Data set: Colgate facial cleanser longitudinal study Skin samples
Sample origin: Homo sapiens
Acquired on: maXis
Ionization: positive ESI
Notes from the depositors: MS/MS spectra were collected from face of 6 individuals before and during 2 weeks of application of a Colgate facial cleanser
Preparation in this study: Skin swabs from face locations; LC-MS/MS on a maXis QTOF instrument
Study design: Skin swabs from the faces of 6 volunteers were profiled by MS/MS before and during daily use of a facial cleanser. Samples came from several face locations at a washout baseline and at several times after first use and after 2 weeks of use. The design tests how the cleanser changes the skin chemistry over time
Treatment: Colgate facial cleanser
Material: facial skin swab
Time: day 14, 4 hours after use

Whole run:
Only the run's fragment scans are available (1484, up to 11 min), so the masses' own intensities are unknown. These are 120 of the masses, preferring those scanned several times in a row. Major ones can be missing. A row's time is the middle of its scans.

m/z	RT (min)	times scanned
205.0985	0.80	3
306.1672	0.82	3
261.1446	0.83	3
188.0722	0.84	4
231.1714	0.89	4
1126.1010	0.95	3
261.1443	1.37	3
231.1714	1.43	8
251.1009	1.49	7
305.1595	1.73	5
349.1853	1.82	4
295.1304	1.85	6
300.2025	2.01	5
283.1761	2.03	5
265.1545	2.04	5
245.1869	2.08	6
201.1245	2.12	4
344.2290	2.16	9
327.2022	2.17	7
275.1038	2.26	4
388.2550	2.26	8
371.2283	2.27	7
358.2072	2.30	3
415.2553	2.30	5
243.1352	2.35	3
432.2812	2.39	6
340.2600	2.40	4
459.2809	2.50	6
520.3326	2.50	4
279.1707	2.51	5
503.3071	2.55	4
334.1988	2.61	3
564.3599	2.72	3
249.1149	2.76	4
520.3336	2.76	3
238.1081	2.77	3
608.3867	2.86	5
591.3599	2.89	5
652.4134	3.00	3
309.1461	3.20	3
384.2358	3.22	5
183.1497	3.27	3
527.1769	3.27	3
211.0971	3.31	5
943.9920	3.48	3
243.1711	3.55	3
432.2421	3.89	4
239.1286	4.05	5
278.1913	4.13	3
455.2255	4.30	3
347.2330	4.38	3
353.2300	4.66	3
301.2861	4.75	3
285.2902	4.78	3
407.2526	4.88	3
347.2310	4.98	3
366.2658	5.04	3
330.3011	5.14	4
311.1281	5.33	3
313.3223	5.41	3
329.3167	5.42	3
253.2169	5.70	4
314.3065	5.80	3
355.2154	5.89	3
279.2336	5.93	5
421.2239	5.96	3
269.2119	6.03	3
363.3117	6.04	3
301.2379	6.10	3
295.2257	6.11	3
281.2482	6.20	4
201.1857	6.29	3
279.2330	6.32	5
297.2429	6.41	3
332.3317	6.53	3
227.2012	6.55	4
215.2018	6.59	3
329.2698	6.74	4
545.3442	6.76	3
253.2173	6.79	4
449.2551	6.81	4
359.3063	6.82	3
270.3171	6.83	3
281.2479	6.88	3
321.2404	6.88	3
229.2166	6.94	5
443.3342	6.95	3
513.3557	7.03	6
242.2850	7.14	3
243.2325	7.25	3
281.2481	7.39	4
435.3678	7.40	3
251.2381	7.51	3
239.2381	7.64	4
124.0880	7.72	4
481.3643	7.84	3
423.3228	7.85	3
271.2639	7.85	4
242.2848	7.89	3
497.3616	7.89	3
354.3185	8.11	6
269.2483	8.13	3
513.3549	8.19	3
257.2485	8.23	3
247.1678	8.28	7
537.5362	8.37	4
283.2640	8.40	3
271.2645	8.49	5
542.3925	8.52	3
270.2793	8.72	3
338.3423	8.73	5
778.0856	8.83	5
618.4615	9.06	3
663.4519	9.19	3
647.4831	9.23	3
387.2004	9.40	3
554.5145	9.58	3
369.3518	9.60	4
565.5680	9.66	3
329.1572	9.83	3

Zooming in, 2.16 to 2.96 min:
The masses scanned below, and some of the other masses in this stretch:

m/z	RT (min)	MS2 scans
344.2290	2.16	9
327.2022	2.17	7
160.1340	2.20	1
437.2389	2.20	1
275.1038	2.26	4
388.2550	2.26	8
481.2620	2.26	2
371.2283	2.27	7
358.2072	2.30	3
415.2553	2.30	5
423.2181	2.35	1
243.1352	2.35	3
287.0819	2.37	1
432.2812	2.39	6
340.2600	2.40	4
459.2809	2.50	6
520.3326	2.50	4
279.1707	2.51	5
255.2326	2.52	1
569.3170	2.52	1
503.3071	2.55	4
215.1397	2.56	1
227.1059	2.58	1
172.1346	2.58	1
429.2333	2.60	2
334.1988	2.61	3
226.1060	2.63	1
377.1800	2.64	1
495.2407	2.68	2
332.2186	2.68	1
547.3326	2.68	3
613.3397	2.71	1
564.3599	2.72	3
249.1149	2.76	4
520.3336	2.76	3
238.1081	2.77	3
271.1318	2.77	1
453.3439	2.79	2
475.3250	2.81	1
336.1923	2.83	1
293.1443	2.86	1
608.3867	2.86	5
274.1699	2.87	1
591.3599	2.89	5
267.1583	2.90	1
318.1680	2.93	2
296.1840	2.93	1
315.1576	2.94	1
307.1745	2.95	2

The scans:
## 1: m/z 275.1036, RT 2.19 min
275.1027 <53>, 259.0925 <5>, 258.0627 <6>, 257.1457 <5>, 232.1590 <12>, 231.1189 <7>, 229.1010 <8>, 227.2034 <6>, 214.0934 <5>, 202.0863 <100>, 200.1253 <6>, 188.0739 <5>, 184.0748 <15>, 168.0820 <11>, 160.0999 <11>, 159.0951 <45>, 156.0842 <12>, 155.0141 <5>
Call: C14H15N2O4+; most likely C14H14N2O4 as [M+H]+. No structure assigned. A better scan would help confirm this. Estimated probability 0.85.
Ranked candidates for C14H14N2O4 [M+H]+:
- CC1(C(=O)O)NC(C(=O)O)Cc2c1[nH]c1ccccc21 0.12
- O=C(O)CC1NC(C(=O)O)Cc2c1[nH]c1ccccc21 (in silico) 0.09
- other 0.79

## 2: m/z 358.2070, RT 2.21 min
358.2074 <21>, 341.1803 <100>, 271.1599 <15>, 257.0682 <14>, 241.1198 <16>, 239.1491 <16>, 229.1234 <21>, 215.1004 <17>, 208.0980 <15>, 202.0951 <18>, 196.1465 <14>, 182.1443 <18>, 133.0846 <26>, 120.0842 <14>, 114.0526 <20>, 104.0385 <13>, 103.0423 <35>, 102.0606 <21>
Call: Losses from the precursor: NH3 to 341.1803. C15H28N5O5+; most likely C15H27N5O5 as [M+H]+. No structure assigned. A better scan would help confirm this. Estimated probability 0.73.

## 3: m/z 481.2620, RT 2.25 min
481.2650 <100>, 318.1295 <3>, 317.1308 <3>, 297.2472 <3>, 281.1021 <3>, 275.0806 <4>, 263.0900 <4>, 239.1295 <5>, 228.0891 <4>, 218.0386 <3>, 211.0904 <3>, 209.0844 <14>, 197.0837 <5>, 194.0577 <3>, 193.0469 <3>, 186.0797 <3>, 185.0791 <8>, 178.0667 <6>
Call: Ion formula probably C20H42NaO11+. Another ion of the same compound would help confirm this.

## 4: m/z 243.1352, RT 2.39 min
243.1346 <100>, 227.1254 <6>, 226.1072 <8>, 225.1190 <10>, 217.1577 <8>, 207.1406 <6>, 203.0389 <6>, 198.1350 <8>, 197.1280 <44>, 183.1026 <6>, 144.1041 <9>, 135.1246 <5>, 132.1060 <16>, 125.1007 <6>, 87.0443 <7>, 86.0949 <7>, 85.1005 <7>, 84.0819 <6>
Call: Ion formula C11H19N2O4+; adduct and structure open. A better scan would help confirm this.

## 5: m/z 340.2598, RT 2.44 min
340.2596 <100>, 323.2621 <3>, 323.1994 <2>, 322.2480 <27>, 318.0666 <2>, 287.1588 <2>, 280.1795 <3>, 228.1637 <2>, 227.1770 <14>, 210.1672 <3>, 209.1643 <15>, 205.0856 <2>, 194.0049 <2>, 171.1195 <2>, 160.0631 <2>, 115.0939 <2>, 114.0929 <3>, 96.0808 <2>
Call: Losses from the precursor: H2O to 322.2480. Tentatively O=C1CCCCCNC(=O)CCCCCNC(=O)CCCCCN1 (C18H33N3O3, [M+H]+). A better scan would help confirm this. Estimated probability 0.69.
Ranked candidates for C18H33N3O3 [M+H]+:
- O=C1CCCCCNC(=O)CCCCCNC(=O)CCCCCN1 0.69
- other 0.31

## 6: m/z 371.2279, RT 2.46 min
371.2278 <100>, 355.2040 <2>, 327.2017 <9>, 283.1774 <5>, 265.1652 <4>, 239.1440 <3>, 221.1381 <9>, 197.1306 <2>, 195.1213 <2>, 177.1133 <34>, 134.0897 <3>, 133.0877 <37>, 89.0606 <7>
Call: Ion formula C16H35O9+; adduct and structure open. A better scan would help confirm this.

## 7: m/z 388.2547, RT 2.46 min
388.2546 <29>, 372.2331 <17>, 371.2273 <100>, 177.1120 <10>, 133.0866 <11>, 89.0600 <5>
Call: Losses from the precursor: NH3 to 371.2273. Fragment formulas: 371.2273 C16H35O9+, 133.0866 C6H13O3+. Likely Octaethylene glycol, OCCOCCOCCOCCOCCOCCOCCOCCO (C16H34O9, [M+NH4]+). Estimated probability 0.89. Class: Organooxygen compounds.
Ranked candidates for C16H34O9 [M+NH4]+:
- Octaethylene glycol, OCCOCCOCCOCCOCCOCCOCCOCCO 0.89
- other 0.11

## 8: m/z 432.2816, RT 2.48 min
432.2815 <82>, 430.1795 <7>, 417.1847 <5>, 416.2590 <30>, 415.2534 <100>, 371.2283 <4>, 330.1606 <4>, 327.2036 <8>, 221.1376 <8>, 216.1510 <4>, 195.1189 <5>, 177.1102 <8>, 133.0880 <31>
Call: Peaks explained: 415.2534 C18H39O10+, 371.2283 C16H35O9+, 221.1376 C10H21O5+. Ion formula C18H42NO10+; adduct and structure open. Estimated probability 1.00. Class: Organooxygen compounds.

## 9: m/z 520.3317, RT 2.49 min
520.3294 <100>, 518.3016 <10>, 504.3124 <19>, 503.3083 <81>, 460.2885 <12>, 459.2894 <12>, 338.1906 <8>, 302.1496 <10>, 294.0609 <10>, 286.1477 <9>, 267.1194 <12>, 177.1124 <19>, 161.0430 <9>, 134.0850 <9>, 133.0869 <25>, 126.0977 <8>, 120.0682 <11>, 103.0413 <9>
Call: Losses from the precursor: NH3 to 503.3083. Likely undecaethylene glycol, OCCOCCOCCOCCOCCOCCOCCOCCOCCOCCOCCO (C22H46O12, [M+NH4]+). A better scan would help confirm this. Estimated probability 0.77.
Ranked candidates for C22H46O12 [M+NH4]+:
- undecaethylene glycol, OCCOCCOCCOCCOCCOCCOCCOCCOCCOCCOCCO 0.77
- other 0.23

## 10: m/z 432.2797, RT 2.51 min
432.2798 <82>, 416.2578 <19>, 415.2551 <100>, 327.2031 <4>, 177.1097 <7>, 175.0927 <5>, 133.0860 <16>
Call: Losses from the precursor: NH3 to 415.2551. Ion formula probably C18H42NO10+. Another ion of the same compound would help confirm this. Estimated probability 0.84.

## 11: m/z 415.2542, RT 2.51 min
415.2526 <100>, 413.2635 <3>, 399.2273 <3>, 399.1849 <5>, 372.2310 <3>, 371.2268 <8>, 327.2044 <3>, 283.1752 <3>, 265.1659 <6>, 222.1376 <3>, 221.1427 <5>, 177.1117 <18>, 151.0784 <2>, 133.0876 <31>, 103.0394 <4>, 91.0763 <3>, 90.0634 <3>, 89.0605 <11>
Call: Peaks explained: 177.1117 C8H17O4+, 89.0605 C4H9O2+. Likely Nonaethylene glycol, OCCOCCOCCOCCOCCOCCOCCOCCOCCO (C18H38O10, [M+H]+).

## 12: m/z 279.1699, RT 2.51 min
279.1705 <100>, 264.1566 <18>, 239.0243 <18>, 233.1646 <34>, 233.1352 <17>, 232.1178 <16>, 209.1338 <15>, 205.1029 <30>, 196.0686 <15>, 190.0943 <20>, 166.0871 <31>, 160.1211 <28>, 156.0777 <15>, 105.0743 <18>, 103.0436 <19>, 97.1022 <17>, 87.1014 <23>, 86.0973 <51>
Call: Losses from the precursor: CH2O2 to 233.1646. C15H23N2O3+; most likely C15H22N2O3 as [M+H]+. No structure assigned.

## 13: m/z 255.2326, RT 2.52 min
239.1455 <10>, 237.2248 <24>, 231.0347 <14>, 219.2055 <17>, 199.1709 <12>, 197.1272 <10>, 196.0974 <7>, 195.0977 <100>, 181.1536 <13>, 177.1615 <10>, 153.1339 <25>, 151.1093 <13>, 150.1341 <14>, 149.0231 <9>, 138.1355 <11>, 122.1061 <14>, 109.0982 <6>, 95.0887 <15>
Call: Losses from the precursor: C4H8 to 199.1709. Ion formula C16H31O2+; adduct and structure open. A better scan would help confirm this. Some main peaks are unassigned, so the spectrum may be mixed.

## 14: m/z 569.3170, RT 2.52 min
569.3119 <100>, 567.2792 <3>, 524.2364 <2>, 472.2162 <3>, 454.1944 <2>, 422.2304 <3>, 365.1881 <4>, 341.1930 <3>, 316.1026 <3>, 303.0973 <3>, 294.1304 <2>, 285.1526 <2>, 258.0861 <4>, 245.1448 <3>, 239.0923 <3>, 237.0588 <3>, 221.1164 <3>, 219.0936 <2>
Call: Ion formula probably C24H50NaO13+. Another ion of the same compound would help confirm this.

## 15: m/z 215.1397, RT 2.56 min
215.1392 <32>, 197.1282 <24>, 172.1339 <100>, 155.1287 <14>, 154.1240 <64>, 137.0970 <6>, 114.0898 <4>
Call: Losses from the precursor: H2O to 197.1282, HNCO to 172.1339. Fragments: 197.1282 C10H17N2O2+, 172.1339 C9H18NO2+, 137.0970 C9H13O+. Tentatively Dethiobiotin, CC1NC(=O)NC1CCCCCC(=O)O or a related isomer (C10H18N2O3, [M+H]+). Estimated probability 0.50.
Ranked candidates for C10H18N2O3 [M+H]+:
- Dethiobiotin, CC1NC(=O)NC1CCCCCC(=O)O 0.39
- 2-[1-[(carbamoylamino)methyl]cyclohexyl]acetic acid, NC(=O)NCC1(CC(=O)O)CCCCC1 0.16
- other 0.45

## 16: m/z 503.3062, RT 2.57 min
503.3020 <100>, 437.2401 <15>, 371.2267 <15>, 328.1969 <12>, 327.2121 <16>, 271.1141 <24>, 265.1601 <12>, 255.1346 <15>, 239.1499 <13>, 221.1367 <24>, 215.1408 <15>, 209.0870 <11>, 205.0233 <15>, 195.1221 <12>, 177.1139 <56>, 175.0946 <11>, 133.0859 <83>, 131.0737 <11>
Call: Comes out with scan 9, and the two masses fit one molecule, C22H46O12, as [M+NH4]+ there and [M+H]+ here. Assigned product ions: 437.2401 C20H37O10+, 221.1367 C10H21O5+, 133.0859 C6H13O3+. Likely undecaethylene glycol, OCCOCCOCCOCCOCCOCCOCCOCCOCCOCCOCCO (C22H46O12, [M+H]+).

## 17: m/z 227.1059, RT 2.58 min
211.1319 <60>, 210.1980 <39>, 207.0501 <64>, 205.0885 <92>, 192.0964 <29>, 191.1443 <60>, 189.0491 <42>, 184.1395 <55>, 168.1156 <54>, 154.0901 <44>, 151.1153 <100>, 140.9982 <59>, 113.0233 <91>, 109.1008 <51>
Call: Ion formula probably C15H15O2+. Another ion of the same compound would help confirm this.

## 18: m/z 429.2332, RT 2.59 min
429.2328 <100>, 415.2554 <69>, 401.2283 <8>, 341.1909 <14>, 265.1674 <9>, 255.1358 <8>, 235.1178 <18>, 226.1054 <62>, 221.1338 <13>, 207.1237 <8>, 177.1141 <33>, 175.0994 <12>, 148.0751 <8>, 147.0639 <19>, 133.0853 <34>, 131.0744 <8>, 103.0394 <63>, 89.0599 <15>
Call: Assigned ions: 147.0639 C6H11O4+, 133.0853 C6H13O3+, 103.0394 C4H7O3+. Ion formula C18H37O11+; adduct and structure open. Estimated probability 0.92.

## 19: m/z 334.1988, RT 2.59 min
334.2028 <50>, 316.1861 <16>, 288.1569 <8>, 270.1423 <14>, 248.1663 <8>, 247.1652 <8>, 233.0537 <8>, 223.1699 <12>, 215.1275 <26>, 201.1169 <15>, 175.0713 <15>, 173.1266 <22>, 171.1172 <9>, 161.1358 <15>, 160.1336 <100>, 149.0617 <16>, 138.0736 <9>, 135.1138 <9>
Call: C14H28N3O6+; most likely C14H27N3O6 as [M+H]+. No structure assigned. A better scan would help confirm this. Estimated probability 0.78.

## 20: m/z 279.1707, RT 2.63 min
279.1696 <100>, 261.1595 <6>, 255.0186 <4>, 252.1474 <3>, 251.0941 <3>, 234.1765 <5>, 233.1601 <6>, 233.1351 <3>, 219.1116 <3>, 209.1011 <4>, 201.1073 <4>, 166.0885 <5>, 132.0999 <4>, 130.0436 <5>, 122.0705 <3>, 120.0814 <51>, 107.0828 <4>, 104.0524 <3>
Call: C15H23N2O3+; most likely C15H22N2O3 as [M+H]+. No structure assigned. Estimated probability 0.93. Class: Carboxylic acids and derivatives.

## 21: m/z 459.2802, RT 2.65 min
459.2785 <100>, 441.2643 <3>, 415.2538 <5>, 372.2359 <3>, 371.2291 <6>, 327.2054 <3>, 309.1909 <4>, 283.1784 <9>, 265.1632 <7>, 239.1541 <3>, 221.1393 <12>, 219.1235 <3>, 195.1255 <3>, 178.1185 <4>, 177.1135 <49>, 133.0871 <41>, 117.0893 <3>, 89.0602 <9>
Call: Ion formula C20H43O11+; adduct and structure open. A better scan would help confirm this.

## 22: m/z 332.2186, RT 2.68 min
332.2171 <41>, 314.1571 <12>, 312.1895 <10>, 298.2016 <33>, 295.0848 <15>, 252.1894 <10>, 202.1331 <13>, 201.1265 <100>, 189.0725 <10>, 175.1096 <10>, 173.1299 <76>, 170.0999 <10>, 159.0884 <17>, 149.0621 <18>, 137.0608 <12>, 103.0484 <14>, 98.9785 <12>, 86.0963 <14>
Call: Ion formula probably C15H30N3O5+. A better scan would help confirm this.

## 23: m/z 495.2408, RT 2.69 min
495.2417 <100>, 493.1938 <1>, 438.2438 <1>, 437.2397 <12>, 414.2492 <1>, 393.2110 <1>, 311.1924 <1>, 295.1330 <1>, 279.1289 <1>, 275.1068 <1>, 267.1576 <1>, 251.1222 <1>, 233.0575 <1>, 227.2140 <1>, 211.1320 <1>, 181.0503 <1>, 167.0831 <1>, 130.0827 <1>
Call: Ion formula C20H40NaO12+; adduct and structure open. Another ion of the same compound would help confirm this. Estimated probability 0.91.

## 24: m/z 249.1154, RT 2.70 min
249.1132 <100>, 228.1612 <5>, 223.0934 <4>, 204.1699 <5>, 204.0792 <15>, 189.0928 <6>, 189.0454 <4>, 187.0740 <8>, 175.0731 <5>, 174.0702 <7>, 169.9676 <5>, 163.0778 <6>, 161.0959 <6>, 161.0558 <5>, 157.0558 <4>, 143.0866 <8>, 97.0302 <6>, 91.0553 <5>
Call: Fragments with one fitting formula: 143.0866 C11H11+, 91.0553 C7H7+. No confident formula. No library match.

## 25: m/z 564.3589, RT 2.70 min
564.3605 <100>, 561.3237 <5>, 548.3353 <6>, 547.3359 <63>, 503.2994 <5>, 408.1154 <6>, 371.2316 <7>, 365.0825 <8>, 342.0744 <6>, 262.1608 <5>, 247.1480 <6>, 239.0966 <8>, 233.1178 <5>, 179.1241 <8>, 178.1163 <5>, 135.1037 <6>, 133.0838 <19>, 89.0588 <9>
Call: Losses from the precursor: NH3 to 547.3359. Likely dodecaethylene glycol, OCCOCCOCCOCCOCCOCCOCCOCCOCCOCCOCCOCCO (C24H50O13, [M+NH4]+). A better scan would help confirm this. Estimated probability 0.78.
Ranked candidates for C24H50O13 [M+NH4]+:
- dodecaethylene glycol, OCCOCCOCCOCCOCCOCCOCCOCCOCCOCCOCCOCCO 0.78
- other 0.22

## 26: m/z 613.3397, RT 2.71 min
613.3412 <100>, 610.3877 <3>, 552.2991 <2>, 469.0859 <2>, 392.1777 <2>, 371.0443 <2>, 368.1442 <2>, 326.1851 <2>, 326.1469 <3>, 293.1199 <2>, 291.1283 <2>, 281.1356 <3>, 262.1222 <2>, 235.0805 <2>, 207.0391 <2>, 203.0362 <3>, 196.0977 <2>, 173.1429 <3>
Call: Ion formula probably C26H54NaO14+. Another ion of the same compound would help confirm this.

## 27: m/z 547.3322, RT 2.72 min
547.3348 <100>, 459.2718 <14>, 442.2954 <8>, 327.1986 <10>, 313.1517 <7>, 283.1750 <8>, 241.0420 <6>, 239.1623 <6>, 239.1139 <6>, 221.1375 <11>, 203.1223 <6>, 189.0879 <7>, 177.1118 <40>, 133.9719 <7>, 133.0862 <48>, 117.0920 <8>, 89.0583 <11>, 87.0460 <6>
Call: Elutes with scan 25, and the two masses fit one molecule, C24H50O13, as [M+NH4]+ there and [M+H]+ here. From this scan alone: Fragments with one fitting formula: 117.0920 C6H13O2+, 89.0583 C4H9O2+. No confident formula. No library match.

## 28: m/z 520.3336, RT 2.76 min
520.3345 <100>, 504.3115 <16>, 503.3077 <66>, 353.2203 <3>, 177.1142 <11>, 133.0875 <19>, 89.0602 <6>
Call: Ion formula C22H50NO12+; adduct and structure open. Estimated probability 1.00. Class: Organooxygen compounds.

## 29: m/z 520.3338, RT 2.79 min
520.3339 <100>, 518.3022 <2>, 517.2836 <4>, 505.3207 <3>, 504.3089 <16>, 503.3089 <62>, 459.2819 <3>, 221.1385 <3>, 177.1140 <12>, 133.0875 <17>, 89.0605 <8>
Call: Assigned ions: 503.3089 C22H47O12+, 221.1385 C10H21O5+, 89.0605 C4H9O2+. Ion formula C22H50NO12+; adduct and structure open. Estimated probability 1.00. Class: Organooxygen compounds.

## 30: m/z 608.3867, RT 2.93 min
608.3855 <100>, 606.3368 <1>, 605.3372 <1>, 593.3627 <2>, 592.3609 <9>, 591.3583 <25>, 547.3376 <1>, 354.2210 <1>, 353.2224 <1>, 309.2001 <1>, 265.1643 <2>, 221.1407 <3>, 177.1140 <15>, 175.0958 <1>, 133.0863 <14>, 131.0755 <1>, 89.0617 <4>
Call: Fragments: 591.3583 C26H55O14+, 265.1643 C12H25O6+, 175.0958 C8H15O4+, 133.0863 C6H13O3+. Ion formula C26H58NO14+; adduct and structure open. Estimated probability 1.00. Class: Organooxygen compounds.

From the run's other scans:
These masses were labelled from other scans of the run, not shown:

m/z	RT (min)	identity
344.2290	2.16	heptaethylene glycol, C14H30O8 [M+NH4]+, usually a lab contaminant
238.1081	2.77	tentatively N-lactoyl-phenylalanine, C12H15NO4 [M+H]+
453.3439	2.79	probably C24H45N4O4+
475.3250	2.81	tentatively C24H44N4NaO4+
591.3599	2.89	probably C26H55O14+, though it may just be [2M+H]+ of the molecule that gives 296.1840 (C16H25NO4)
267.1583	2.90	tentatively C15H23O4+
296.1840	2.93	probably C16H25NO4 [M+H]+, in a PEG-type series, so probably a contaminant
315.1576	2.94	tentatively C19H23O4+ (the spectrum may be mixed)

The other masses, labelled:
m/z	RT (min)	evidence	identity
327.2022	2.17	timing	probably [M+H]+ of the molecule that gives 344.2290 (heptaethylene glycol), usually a lab contaminant
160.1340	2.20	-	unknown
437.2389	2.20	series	probably an ethoxylated polymer, one of a series with steps of C2H4O
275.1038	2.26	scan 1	probably C14H14N2O4 [M+H]+
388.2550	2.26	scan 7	likely Octaethylene glycol, C16H34O9 [M+NH4]+, usually a lab contaminant
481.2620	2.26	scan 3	tentatively C20H42NaO11+, in a PEG-type series, so probably a contaminant
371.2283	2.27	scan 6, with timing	probably [M+H]+ of the molecule that gives 388.2550 (likely Octaethylene glycol), usually a lab contaminant
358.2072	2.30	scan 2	probably C15H27N5O5 [M+H]+
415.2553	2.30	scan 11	likely Nonaethylene glycol, C18H38O10 [M+H]+, usually a lab contaminant
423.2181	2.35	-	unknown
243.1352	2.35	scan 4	probably C11H19N2O4+
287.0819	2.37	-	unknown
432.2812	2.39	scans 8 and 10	C18H42NO10+
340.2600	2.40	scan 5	tentatively O=C1CCCCCNC(=O)CCCCCNC(=O)CCCCCN1, C18H33N3O3 [M+H]+, usually a lab contaminant
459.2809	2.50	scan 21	probably C20H43O11+, in a PEG-type series, so probably a contaminant
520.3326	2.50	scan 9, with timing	probably [M+NH4]+ of the molecule that gives 503.3071 (likely undecaethylene glycol), usually a lab contaminant
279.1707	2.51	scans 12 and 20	probably C15H22N2O3 [M+H]+
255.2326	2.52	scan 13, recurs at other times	probably C16H31O2+ (the spectrum may be mixed) (perhaps background, or a peak's tail)
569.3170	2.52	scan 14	tentatively C24H50NaO13+
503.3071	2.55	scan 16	likely undecaethylene glycol, C22H46O12 [M+H]+, usually a lab contaminant
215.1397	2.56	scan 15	tentatively Dethiobiotin or an isomer, C10H18N2O3 [M+H]+
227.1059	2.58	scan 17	tentatively C15H15O2+
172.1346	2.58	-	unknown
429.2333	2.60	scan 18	C18H37O11+
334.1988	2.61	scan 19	probably C14H27N3O6 [M+H]+
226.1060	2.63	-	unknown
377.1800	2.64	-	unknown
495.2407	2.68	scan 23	probably C20H40NaO12+
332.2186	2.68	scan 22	tentatively C15H30N3O5+
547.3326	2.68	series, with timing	probably [M+H]+ of the molecule that gives 564.3599 (likely dodecaethylene glycol), usually a lab contaminant
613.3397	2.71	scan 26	tentatively C26H54NaO14+
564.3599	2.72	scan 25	likely dodecaethylene glycol, C24H50O13 [M+NH4]+, usually a lab contaminant
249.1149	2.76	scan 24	unknown
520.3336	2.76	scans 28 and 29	C22H50NO12+, in a PEG-type series, so probably a contaminant
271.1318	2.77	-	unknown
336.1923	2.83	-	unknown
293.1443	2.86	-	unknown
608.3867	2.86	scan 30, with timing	C26H58NO14+, though it may just be [2M+NH4]+ of the molecule that gives 296.1840 (C16H25NO4)
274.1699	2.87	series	probably an ethoxylated polymer, one of a series with steps of C2H4O
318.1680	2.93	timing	probably [M+Na]+ of the molecule that gives 296.1840 (C16H25NO4), in a PEG-type series, so probably a contaminant
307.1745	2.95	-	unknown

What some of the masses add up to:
- At 2.16 min, 2 masses probably come from one molecule, heptaethylene glycol (C14H30O8), usually a lab contaminant: 344.2290 [M+NH4]+ and 327.2022 [M+H]+.
- At 2.26 min, 2 masses probably come from one molecule, likely Octaethylene glycol (C16H34O9), usually a lab contaminant: 388.2550 [M+NH4]+ and 371.2283 [M+H]+.
- At 2.55 min, 2 masses probably come from one molecule, likely undecaethylene glycol (C22H46O12), usually a lab contaminant: 503.3071 [M+H]+ and 520.3326 [M+NH4]+.
- At 2.72 min, 2 masses probably come from one molecule, likely dodecaethylene glycol (C24H50O13), usually a lab contaminant: 564.3599 [M+NH4]+ and 547.3326 [M+H]+.
- At 2.93 min, 2 masses probably come from one molecule, C16H25NO4, in a PEG-type series, so probably a contaminant: 296.1840 [M+H]+ and 318.1680 [M+Na]+.